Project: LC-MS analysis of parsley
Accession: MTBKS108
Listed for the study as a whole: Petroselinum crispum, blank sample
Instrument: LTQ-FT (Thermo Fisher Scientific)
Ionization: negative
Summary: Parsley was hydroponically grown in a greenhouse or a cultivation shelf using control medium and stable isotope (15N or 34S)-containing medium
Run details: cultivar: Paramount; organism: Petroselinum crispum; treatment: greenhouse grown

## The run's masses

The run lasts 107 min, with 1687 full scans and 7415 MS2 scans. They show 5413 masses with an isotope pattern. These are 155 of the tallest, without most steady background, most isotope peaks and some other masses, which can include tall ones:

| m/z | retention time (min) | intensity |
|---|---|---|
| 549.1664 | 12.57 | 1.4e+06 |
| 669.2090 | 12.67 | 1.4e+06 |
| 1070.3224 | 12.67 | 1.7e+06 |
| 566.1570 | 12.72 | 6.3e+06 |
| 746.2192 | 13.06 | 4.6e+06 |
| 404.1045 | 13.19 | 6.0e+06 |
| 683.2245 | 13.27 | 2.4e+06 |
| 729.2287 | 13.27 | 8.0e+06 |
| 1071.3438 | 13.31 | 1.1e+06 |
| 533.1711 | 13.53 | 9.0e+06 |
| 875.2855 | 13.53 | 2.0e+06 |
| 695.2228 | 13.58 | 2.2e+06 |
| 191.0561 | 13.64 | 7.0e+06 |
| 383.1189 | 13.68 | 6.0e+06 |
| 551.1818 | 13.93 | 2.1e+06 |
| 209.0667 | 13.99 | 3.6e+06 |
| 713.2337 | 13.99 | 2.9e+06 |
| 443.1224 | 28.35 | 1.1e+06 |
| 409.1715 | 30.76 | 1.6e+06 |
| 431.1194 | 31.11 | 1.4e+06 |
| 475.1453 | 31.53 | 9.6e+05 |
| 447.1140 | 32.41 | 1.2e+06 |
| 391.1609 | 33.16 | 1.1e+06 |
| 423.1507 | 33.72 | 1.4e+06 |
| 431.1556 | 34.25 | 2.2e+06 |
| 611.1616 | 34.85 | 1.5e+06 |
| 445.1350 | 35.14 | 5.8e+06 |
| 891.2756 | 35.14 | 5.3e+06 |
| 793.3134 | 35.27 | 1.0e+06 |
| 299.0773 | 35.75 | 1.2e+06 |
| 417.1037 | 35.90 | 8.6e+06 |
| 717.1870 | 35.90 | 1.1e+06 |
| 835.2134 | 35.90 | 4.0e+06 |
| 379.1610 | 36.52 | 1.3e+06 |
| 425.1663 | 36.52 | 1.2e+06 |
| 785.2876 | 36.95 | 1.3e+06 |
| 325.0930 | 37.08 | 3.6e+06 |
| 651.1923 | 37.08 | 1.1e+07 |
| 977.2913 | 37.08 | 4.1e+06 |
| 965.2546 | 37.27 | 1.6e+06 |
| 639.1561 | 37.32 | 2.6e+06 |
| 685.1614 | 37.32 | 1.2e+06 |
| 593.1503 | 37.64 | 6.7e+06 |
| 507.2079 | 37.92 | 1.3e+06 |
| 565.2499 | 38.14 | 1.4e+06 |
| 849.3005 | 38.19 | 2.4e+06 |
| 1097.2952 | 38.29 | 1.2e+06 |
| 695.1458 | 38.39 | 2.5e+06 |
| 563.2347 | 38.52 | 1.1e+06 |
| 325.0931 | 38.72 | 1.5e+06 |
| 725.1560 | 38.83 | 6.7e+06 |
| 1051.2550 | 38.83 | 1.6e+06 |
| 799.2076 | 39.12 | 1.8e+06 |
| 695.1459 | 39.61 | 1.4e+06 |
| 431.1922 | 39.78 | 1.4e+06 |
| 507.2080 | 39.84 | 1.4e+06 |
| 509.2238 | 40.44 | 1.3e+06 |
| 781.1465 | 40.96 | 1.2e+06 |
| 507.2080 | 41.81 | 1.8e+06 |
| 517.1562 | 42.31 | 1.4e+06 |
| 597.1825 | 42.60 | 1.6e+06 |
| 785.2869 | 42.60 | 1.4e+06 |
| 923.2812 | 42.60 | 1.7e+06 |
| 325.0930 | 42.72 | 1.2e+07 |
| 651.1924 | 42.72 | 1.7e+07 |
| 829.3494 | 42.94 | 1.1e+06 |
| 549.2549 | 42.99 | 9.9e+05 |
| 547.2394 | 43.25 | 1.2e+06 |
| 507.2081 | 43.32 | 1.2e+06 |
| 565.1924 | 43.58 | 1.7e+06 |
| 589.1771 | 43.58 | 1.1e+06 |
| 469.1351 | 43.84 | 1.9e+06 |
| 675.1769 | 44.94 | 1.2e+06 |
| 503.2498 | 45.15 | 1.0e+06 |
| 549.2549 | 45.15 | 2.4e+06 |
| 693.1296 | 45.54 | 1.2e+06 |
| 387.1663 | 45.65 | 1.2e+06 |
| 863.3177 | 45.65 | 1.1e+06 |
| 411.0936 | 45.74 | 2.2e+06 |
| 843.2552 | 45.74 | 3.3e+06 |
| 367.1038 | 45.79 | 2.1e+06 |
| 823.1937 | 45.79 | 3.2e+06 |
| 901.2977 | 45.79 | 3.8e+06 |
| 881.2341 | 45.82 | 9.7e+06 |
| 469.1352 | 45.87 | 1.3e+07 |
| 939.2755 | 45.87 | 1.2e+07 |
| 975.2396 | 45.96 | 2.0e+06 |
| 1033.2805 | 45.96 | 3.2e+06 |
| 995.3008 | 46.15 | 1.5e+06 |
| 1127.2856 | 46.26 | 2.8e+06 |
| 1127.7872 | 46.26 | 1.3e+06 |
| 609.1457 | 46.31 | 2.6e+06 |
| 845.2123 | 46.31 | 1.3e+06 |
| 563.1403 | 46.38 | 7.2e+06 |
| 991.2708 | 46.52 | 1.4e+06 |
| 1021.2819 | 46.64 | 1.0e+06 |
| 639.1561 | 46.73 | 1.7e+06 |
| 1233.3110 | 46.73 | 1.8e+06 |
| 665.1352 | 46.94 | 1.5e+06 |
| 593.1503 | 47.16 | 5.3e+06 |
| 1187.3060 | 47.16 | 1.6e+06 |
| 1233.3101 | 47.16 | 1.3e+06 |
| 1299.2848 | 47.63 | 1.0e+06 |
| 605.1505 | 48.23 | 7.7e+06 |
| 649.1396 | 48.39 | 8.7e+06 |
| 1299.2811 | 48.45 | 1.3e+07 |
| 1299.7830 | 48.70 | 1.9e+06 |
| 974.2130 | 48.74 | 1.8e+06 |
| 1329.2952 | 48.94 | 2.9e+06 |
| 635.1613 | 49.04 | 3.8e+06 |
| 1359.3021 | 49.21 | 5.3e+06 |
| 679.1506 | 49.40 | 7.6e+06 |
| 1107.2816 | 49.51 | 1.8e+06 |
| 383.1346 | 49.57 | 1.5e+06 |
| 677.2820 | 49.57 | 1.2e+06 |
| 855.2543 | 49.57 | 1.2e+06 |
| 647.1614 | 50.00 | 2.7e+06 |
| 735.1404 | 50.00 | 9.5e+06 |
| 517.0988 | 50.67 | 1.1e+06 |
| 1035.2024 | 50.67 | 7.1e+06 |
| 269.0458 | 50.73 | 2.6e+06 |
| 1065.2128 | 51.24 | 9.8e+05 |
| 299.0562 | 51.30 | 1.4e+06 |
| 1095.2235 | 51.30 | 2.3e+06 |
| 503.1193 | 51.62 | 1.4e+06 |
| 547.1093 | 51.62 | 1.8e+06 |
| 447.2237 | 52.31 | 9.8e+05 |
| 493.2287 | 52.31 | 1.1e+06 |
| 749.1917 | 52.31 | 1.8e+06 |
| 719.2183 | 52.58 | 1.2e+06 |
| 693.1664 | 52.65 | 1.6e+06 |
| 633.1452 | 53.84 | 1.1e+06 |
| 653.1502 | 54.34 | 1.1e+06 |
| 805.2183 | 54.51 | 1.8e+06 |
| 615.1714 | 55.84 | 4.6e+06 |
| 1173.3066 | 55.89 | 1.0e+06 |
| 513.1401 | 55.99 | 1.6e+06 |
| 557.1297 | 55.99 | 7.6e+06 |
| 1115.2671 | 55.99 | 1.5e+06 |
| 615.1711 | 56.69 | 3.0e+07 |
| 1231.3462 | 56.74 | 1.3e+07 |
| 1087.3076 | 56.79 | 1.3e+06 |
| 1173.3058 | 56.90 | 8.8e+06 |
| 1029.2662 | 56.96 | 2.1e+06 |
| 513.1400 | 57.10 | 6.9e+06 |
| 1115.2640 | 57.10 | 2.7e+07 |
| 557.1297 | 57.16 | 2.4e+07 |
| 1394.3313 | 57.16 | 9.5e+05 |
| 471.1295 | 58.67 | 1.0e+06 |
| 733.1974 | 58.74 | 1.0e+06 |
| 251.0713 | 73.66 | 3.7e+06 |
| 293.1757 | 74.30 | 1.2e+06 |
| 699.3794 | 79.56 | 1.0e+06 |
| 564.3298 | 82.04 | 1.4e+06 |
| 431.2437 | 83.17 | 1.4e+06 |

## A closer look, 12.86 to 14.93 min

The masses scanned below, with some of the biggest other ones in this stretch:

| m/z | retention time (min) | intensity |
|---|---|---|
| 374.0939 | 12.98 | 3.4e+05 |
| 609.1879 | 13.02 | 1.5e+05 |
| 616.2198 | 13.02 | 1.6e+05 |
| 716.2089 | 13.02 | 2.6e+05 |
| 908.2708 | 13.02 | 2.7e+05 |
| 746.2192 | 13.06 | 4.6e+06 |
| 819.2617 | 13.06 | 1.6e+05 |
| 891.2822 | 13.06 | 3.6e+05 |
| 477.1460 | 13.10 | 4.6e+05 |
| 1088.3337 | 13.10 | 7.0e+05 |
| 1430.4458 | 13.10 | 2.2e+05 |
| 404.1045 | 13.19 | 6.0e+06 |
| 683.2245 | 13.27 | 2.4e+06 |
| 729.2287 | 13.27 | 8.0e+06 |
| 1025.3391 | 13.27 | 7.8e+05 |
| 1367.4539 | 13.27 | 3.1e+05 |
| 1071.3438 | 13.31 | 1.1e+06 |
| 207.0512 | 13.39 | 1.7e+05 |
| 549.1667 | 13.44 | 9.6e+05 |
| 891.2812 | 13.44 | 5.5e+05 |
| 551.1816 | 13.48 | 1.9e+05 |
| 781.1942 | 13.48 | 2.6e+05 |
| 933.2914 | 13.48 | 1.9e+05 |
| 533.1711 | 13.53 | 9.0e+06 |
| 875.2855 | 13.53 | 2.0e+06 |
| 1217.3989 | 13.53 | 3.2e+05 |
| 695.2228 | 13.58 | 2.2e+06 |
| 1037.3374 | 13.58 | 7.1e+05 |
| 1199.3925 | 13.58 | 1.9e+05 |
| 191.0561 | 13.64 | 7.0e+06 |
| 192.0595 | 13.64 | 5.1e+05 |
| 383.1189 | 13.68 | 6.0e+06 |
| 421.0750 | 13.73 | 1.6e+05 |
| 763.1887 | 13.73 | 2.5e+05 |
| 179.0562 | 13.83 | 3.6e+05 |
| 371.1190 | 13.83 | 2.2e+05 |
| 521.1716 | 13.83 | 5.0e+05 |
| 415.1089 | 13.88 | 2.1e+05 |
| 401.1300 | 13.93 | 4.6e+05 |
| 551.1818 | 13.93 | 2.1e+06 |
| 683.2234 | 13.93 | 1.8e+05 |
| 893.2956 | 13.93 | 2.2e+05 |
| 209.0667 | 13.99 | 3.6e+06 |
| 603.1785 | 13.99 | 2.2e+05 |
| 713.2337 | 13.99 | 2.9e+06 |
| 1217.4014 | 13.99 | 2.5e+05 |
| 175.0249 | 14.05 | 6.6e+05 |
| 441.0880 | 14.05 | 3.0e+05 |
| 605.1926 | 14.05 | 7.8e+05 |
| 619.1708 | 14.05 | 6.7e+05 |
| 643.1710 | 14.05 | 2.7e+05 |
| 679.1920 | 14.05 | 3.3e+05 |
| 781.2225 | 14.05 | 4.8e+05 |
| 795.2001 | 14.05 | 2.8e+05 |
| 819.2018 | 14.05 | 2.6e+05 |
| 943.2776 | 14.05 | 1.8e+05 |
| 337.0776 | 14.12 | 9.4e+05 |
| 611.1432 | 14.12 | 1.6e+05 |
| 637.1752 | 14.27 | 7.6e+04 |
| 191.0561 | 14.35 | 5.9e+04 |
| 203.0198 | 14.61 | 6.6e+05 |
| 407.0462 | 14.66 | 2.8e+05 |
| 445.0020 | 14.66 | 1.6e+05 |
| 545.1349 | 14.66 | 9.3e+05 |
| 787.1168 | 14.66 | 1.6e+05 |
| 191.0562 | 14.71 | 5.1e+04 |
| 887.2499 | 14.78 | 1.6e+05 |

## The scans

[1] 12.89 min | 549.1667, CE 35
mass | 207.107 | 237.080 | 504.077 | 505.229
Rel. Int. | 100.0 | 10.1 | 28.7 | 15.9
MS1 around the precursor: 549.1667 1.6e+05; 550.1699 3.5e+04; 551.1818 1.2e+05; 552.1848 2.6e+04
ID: Ion formula probably C19H33O18-. A better scan would help confirm this. Some main peaks are unassigned, so the spectrum may be mixed.

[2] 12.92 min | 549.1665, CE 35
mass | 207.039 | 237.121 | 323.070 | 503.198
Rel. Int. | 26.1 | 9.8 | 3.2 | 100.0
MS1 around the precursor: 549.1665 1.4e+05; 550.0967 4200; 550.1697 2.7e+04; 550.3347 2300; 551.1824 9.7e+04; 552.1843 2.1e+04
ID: Ion formula probably C19H33O18-. A better scan would help confirm this. Some main peaks are unassigned, so the spectrum may be mixed.

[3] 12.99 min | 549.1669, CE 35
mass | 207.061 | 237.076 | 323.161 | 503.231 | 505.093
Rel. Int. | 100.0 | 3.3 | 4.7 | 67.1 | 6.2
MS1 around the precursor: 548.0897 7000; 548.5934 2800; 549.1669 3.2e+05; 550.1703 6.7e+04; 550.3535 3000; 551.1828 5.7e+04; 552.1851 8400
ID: Ion formula probably C19H33O18-. A better scan would help confirm this. Some main peaks are unassigned, so the spectrum may be mixed.

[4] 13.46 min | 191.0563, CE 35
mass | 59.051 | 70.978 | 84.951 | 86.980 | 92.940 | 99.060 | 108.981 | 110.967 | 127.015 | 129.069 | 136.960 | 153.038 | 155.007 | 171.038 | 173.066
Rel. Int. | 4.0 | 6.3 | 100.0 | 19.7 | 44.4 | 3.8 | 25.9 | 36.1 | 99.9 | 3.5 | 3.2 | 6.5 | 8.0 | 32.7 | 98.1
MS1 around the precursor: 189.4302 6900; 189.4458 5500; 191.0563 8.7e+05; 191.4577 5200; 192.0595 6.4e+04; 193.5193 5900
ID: Ion formula probably C7H11O6-. A better scan would help confirm this. Some main peaks are unassigned, so the spectrum may be mixed.

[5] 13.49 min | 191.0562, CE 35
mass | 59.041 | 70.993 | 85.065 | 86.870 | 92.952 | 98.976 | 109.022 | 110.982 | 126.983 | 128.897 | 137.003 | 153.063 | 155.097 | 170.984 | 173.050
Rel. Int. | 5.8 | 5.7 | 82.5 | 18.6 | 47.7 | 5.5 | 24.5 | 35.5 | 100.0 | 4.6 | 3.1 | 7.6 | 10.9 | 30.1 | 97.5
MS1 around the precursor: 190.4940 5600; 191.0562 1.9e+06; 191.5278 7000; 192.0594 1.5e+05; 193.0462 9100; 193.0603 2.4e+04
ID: Likely formula C7H12O6 ([M-H]-, ion C7H11O6-). Some main peaks are unassigned, so the spectrum may be mixed.

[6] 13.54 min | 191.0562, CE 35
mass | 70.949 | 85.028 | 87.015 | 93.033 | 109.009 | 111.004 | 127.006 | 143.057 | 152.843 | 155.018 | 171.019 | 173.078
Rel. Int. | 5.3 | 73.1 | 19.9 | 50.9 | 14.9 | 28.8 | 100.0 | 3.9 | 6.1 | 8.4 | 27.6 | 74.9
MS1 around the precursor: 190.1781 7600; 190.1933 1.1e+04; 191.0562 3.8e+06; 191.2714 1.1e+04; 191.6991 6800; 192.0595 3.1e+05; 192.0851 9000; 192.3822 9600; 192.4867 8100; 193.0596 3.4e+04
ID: Ion formula probably C7H11O6-. Some main peaks are unassigned, so the spectrum may be mixed.

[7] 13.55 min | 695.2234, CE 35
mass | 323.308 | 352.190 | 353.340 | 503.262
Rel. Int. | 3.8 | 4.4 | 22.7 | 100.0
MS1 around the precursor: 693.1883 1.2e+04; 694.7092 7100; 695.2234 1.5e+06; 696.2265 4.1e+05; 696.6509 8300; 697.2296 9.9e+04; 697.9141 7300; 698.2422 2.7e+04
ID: Tentative formulas, best first: C23H44N4O16PS-, score 0.29. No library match.

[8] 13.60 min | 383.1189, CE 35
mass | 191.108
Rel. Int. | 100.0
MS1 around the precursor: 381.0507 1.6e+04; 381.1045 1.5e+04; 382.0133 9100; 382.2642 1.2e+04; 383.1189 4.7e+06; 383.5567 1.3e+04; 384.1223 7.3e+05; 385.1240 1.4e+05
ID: [2M-H]- of C7H12O6; a weak lead is Quinic acid, O=C(O)C1(O)CC(O)C(O)C(O)C1 or something close to it. This ion alone may not settle the call. Confidence 0.62.
Peaks:
- m/z 191.108 C12H15O2-

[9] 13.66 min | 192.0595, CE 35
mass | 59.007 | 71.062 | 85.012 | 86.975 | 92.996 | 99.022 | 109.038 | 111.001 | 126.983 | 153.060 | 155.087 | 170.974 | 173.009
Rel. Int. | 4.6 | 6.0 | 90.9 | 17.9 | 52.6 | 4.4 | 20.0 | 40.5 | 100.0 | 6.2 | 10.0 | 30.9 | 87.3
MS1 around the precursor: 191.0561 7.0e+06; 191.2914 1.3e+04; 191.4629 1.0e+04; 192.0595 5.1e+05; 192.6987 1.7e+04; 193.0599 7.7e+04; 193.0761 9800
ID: Ion formula probably C7H11O6-. What was isolated is the M+1 isotope of that ion.

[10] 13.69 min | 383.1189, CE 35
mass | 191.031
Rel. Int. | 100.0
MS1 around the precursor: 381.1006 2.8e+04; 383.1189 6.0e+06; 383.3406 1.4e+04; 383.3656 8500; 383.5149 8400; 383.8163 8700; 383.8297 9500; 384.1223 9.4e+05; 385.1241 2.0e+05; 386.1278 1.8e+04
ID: Ion formula probably C14H23O12-. This ion alone may not settle the call. Some main peaks are unassigned, so the spectrum may be mixed.

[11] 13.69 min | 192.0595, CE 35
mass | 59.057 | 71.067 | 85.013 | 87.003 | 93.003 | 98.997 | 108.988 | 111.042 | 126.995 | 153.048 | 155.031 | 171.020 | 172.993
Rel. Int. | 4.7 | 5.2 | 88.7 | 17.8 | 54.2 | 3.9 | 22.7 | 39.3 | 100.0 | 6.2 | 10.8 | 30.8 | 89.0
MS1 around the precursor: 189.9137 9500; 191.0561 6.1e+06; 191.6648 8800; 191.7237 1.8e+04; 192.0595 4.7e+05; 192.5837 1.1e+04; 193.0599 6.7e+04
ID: Ion formula probably C7H11O6-. What was isolated is the M+1 isotope of that ion.

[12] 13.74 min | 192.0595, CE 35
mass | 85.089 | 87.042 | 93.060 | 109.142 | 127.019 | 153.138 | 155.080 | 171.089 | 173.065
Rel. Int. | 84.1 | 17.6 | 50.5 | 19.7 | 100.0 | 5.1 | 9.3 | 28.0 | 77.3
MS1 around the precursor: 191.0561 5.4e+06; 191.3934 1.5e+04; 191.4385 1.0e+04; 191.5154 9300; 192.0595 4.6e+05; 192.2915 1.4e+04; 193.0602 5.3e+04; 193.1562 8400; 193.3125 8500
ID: Ion formula probably C7H11O6-. What was isolated is the M+1 isotope of that ion.

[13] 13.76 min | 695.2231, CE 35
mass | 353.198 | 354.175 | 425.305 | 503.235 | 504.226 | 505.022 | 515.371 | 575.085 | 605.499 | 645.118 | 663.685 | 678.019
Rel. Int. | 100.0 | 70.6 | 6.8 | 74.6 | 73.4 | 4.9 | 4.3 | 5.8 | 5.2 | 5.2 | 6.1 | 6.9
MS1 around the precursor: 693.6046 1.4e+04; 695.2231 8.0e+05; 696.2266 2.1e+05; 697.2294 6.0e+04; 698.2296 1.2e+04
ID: Tentative formulas, best first: C38H35N2O11-, score 0.09. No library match.

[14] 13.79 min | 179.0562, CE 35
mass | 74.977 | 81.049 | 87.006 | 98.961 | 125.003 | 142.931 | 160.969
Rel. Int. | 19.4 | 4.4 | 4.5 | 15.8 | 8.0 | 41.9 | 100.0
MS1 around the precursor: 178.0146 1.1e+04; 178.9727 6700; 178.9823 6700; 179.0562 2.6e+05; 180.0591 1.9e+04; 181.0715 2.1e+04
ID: Ion formula probably C6H11O6-. Some main peaks are unassigned, so the spectrum may be mixed.

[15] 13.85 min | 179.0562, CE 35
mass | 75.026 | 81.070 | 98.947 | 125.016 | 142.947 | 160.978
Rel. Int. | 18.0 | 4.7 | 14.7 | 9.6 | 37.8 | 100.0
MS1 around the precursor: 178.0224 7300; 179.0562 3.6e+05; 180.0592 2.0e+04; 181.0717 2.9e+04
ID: Ion formula probably C6H11O6-. A better scan would help confirm this. Some main peaks are unassigned, so the spectrum may be mixed.

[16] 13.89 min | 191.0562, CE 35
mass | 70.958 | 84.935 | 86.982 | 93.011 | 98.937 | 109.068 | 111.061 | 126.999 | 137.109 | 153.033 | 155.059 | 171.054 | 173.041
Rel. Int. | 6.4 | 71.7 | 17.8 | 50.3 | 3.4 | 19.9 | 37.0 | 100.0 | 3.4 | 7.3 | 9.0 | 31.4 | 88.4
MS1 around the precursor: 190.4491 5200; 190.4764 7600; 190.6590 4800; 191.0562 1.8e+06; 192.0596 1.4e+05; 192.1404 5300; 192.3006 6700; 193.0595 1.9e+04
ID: Likely formula C7H12O6 ([M-H]-, ion C7H11O6-). Some main peaks are unassigned, so the spectrum may be mixed.

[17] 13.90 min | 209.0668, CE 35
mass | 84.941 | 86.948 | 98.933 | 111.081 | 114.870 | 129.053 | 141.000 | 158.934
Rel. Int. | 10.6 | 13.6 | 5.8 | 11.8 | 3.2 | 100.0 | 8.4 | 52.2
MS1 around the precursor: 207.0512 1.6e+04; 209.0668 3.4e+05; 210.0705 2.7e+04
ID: Ion formula probably C7H13O7-. A better scan would help confirm this. Some main peaks are unassigned, so the spectrum may be mixed.

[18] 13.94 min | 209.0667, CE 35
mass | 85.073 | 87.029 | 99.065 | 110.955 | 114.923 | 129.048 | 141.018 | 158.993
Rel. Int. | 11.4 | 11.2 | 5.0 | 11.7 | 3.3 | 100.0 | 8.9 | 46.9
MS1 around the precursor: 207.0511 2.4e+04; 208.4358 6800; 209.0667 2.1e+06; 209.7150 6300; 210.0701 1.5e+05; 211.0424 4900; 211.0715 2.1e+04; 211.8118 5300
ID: Ion formula probably C7H13O7-. A better scan would help confirm this. Some main peaks are unassigned, so the spectrum may be mixed.

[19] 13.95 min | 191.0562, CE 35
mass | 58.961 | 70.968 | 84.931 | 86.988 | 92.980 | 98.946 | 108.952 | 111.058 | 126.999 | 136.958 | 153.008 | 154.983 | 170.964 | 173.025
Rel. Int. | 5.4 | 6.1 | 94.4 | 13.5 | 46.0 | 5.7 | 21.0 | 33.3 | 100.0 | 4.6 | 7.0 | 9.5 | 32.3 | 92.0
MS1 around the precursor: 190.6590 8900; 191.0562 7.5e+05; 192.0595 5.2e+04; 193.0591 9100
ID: Ion formula probably C7H11O6-. A better scan would help confirm this. Some main peaks are unassigned, so the spectrum may be mixed.

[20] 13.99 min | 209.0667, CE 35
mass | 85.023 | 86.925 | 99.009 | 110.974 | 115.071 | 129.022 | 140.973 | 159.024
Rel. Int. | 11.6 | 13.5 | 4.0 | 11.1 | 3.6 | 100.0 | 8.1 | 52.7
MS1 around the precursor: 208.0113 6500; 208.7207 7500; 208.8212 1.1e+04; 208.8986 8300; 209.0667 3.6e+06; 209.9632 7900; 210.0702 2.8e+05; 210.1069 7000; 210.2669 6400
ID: Ion formula probably C7H13O7-. A better scan would help confirm this. Some main peaks are unassigned, so the spectrum may be mixed.

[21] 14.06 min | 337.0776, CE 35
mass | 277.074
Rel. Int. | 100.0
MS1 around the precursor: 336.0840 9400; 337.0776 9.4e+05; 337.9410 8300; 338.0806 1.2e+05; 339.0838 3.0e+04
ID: Ion formula probably C12H17O11-. A better scan would help confirm this. Some main peaks are unassigned, so the spectrum may be mixed.

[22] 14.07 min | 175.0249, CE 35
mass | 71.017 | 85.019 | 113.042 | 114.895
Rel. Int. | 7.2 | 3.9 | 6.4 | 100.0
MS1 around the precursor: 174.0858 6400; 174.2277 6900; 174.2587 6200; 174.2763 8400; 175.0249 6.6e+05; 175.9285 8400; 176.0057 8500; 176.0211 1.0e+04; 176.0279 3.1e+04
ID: Ion formula probably C6H7O6-. A better scan would help confirm this. Some main peaks are unassigned, so the spectrum may be mixed.

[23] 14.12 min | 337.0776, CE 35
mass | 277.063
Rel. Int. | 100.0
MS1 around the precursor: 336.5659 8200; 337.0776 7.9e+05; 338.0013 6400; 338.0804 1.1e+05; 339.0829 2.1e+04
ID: Ion formula probably C12H17O11-. A better scan would help confirm this. Some main peaks are unassigned, so the spectrum may be mixed.

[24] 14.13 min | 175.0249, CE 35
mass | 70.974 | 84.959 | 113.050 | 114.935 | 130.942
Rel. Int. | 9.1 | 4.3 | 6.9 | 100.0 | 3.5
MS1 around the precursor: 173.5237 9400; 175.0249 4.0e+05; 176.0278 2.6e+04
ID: Ion formula probably C6H7O6-. A better scan would help confirm this. Some main peaks are unassigned, so the spectrum may be mixed.

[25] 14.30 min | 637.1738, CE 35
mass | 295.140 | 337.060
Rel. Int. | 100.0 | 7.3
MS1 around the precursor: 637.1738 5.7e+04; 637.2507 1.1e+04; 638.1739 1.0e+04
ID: Tentative formulas, best first: C33H33O11S-, score 0.35. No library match.

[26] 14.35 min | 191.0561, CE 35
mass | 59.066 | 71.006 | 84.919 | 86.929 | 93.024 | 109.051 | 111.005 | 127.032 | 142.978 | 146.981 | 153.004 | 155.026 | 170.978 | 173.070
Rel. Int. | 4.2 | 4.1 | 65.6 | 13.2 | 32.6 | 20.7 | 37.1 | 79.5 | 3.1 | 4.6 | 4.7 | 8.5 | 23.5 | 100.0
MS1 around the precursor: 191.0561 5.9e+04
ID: Ion formula probably C7H11O6-. Some main peaks are unassigned, so the spectrum may be mixed.

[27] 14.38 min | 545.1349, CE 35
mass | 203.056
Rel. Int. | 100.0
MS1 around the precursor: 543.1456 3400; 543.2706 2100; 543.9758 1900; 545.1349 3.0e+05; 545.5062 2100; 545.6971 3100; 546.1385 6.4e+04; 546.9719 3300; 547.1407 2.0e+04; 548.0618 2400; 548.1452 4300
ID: Tentative formulas, best first: C19H29O18-, score 0.61. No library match.

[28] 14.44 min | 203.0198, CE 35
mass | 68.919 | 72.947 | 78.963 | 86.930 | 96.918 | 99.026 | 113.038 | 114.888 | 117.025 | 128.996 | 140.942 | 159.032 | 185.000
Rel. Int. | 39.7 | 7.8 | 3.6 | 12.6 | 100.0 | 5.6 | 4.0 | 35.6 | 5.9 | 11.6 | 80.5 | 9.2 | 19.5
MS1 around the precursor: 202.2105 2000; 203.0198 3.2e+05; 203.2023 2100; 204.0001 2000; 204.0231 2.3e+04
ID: Reads as inorganic or metal-containing ion. Confidence 0.65.

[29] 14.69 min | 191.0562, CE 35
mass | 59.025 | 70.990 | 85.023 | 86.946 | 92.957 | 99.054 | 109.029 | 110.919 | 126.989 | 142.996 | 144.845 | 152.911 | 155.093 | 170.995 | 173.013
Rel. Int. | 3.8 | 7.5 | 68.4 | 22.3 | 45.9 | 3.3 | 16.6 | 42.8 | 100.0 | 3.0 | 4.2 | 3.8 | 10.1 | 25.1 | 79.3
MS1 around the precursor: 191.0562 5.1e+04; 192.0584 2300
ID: Ion formula probably C7H11O6-. Some main peaks are unassigned, so the spectrum may be mixed.

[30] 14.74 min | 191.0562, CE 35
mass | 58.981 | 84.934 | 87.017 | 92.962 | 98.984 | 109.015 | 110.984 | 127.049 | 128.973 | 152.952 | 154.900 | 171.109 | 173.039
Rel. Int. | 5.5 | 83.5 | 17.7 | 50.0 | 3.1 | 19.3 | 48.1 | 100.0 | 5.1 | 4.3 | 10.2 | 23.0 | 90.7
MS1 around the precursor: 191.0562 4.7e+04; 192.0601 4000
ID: Ion formula probably C7H11O6-. A better scan would help confirm this. Some main peaks are unassigned, so the spectrum may be mixed.

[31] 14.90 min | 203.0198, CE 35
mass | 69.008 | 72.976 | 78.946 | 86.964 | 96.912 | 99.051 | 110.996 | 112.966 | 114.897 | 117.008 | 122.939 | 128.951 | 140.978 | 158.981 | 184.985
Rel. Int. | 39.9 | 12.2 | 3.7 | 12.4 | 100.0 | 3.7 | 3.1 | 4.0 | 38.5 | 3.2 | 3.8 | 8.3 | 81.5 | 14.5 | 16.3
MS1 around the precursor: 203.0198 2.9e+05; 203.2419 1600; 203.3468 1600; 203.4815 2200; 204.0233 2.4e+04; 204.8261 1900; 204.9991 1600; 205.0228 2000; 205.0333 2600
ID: Reads as inorganic or metal-containing ion. Confidence 0.65.

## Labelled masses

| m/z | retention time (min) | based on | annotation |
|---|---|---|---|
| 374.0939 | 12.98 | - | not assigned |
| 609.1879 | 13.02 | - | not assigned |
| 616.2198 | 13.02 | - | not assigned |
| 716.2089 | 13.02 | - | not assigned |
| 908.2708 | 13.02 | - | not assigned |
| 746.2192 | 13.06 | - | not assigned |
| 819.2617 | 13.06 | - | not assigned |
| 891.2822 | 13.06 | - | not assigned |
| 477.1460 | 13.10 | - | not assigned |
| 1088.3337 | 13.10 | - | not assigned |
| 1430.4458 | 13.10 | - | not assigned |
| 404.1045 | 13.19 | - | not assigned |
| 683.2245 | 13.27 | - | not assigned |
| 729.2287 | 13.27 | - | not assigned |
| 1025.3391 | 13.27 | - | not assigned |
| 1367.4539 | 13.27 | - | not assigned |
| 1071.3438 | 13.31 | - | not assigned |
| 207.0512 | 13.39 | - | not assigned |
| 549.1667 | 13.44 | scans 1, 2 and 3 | tentatively C19H33O18- (the spectrum may be mixed) |
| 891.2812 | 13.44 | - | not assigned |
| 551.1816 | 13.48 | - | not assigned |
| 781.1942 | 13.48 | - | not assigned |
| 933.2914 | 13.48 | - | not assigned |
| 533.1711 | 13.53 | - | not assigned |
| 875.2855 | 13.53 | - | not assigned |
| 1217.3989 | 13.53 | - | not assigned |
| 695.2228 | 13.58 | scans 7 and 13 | not assigned |
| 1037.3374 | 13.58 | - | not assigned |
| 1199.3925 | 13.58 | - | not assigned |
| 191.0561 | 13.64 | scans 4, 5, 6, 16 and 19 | probably C7H12O6 [M-H]- (the spectrum may be mixed) |
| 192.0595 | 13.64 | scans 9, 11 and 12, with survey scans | probably an isotope peak of 191.0561 |
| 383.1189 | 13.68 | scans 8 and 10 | tentatively Quinic acid or an isomer, C7H12O6 [2M-H]- |
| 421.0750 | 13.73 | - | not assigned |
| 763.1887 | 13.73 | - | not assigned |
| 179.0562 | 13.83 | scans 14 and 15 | tentatively C6H11O6- (the spectrum may be mixed) |
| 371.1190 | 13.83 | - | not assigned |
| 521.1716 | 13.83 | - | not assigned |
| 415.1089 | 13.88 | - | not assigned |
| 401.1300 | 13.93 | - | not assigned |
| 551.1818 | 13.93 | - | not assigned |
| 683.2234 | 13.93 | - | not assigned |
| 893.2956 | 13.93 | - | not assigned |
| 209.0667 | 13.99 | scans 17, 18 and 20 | tentatively C7H13O7- (the spectrum may be mixed) |
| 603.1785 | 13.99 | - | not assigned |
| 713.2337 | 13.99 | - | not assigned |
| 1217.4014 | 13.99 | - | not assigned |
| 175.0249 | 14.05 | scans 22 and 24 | tentatively C6H7O6- (the spectrum may be mixed) |
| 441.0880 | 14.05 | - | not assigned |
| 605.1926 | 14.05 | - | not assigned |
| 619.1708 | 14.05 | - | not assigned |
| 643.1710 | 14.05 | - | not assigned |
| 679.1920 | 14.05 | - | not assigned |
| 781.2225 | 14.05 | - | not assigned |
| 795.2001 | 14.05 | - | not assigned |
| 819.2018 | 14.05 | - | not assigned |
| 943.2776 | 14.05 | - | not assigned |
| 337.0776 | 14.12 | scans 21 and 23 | tentatively C12H17O11- (the spectrum may be mixed) |
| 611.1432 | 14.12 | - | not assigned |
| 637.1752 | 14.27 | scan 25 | not assigned |
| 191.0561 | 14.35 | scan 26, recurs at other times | tentatively C7H11O6- (the spectrum may be mixed) (perhaps background, or a peak's tail) |
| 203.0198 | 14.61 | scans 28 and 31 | probably an inorganic or metal-containing ion |
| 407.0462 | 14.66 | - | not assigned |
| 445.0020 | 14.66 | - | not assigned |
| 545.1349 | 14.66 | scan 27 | not assigned |
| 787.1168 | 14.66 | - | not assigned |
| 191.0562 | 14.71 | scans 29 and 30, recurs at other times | tentatively C7H11O6- (the spectrum may be mixed) (perhaps background, or a peak's tail) |
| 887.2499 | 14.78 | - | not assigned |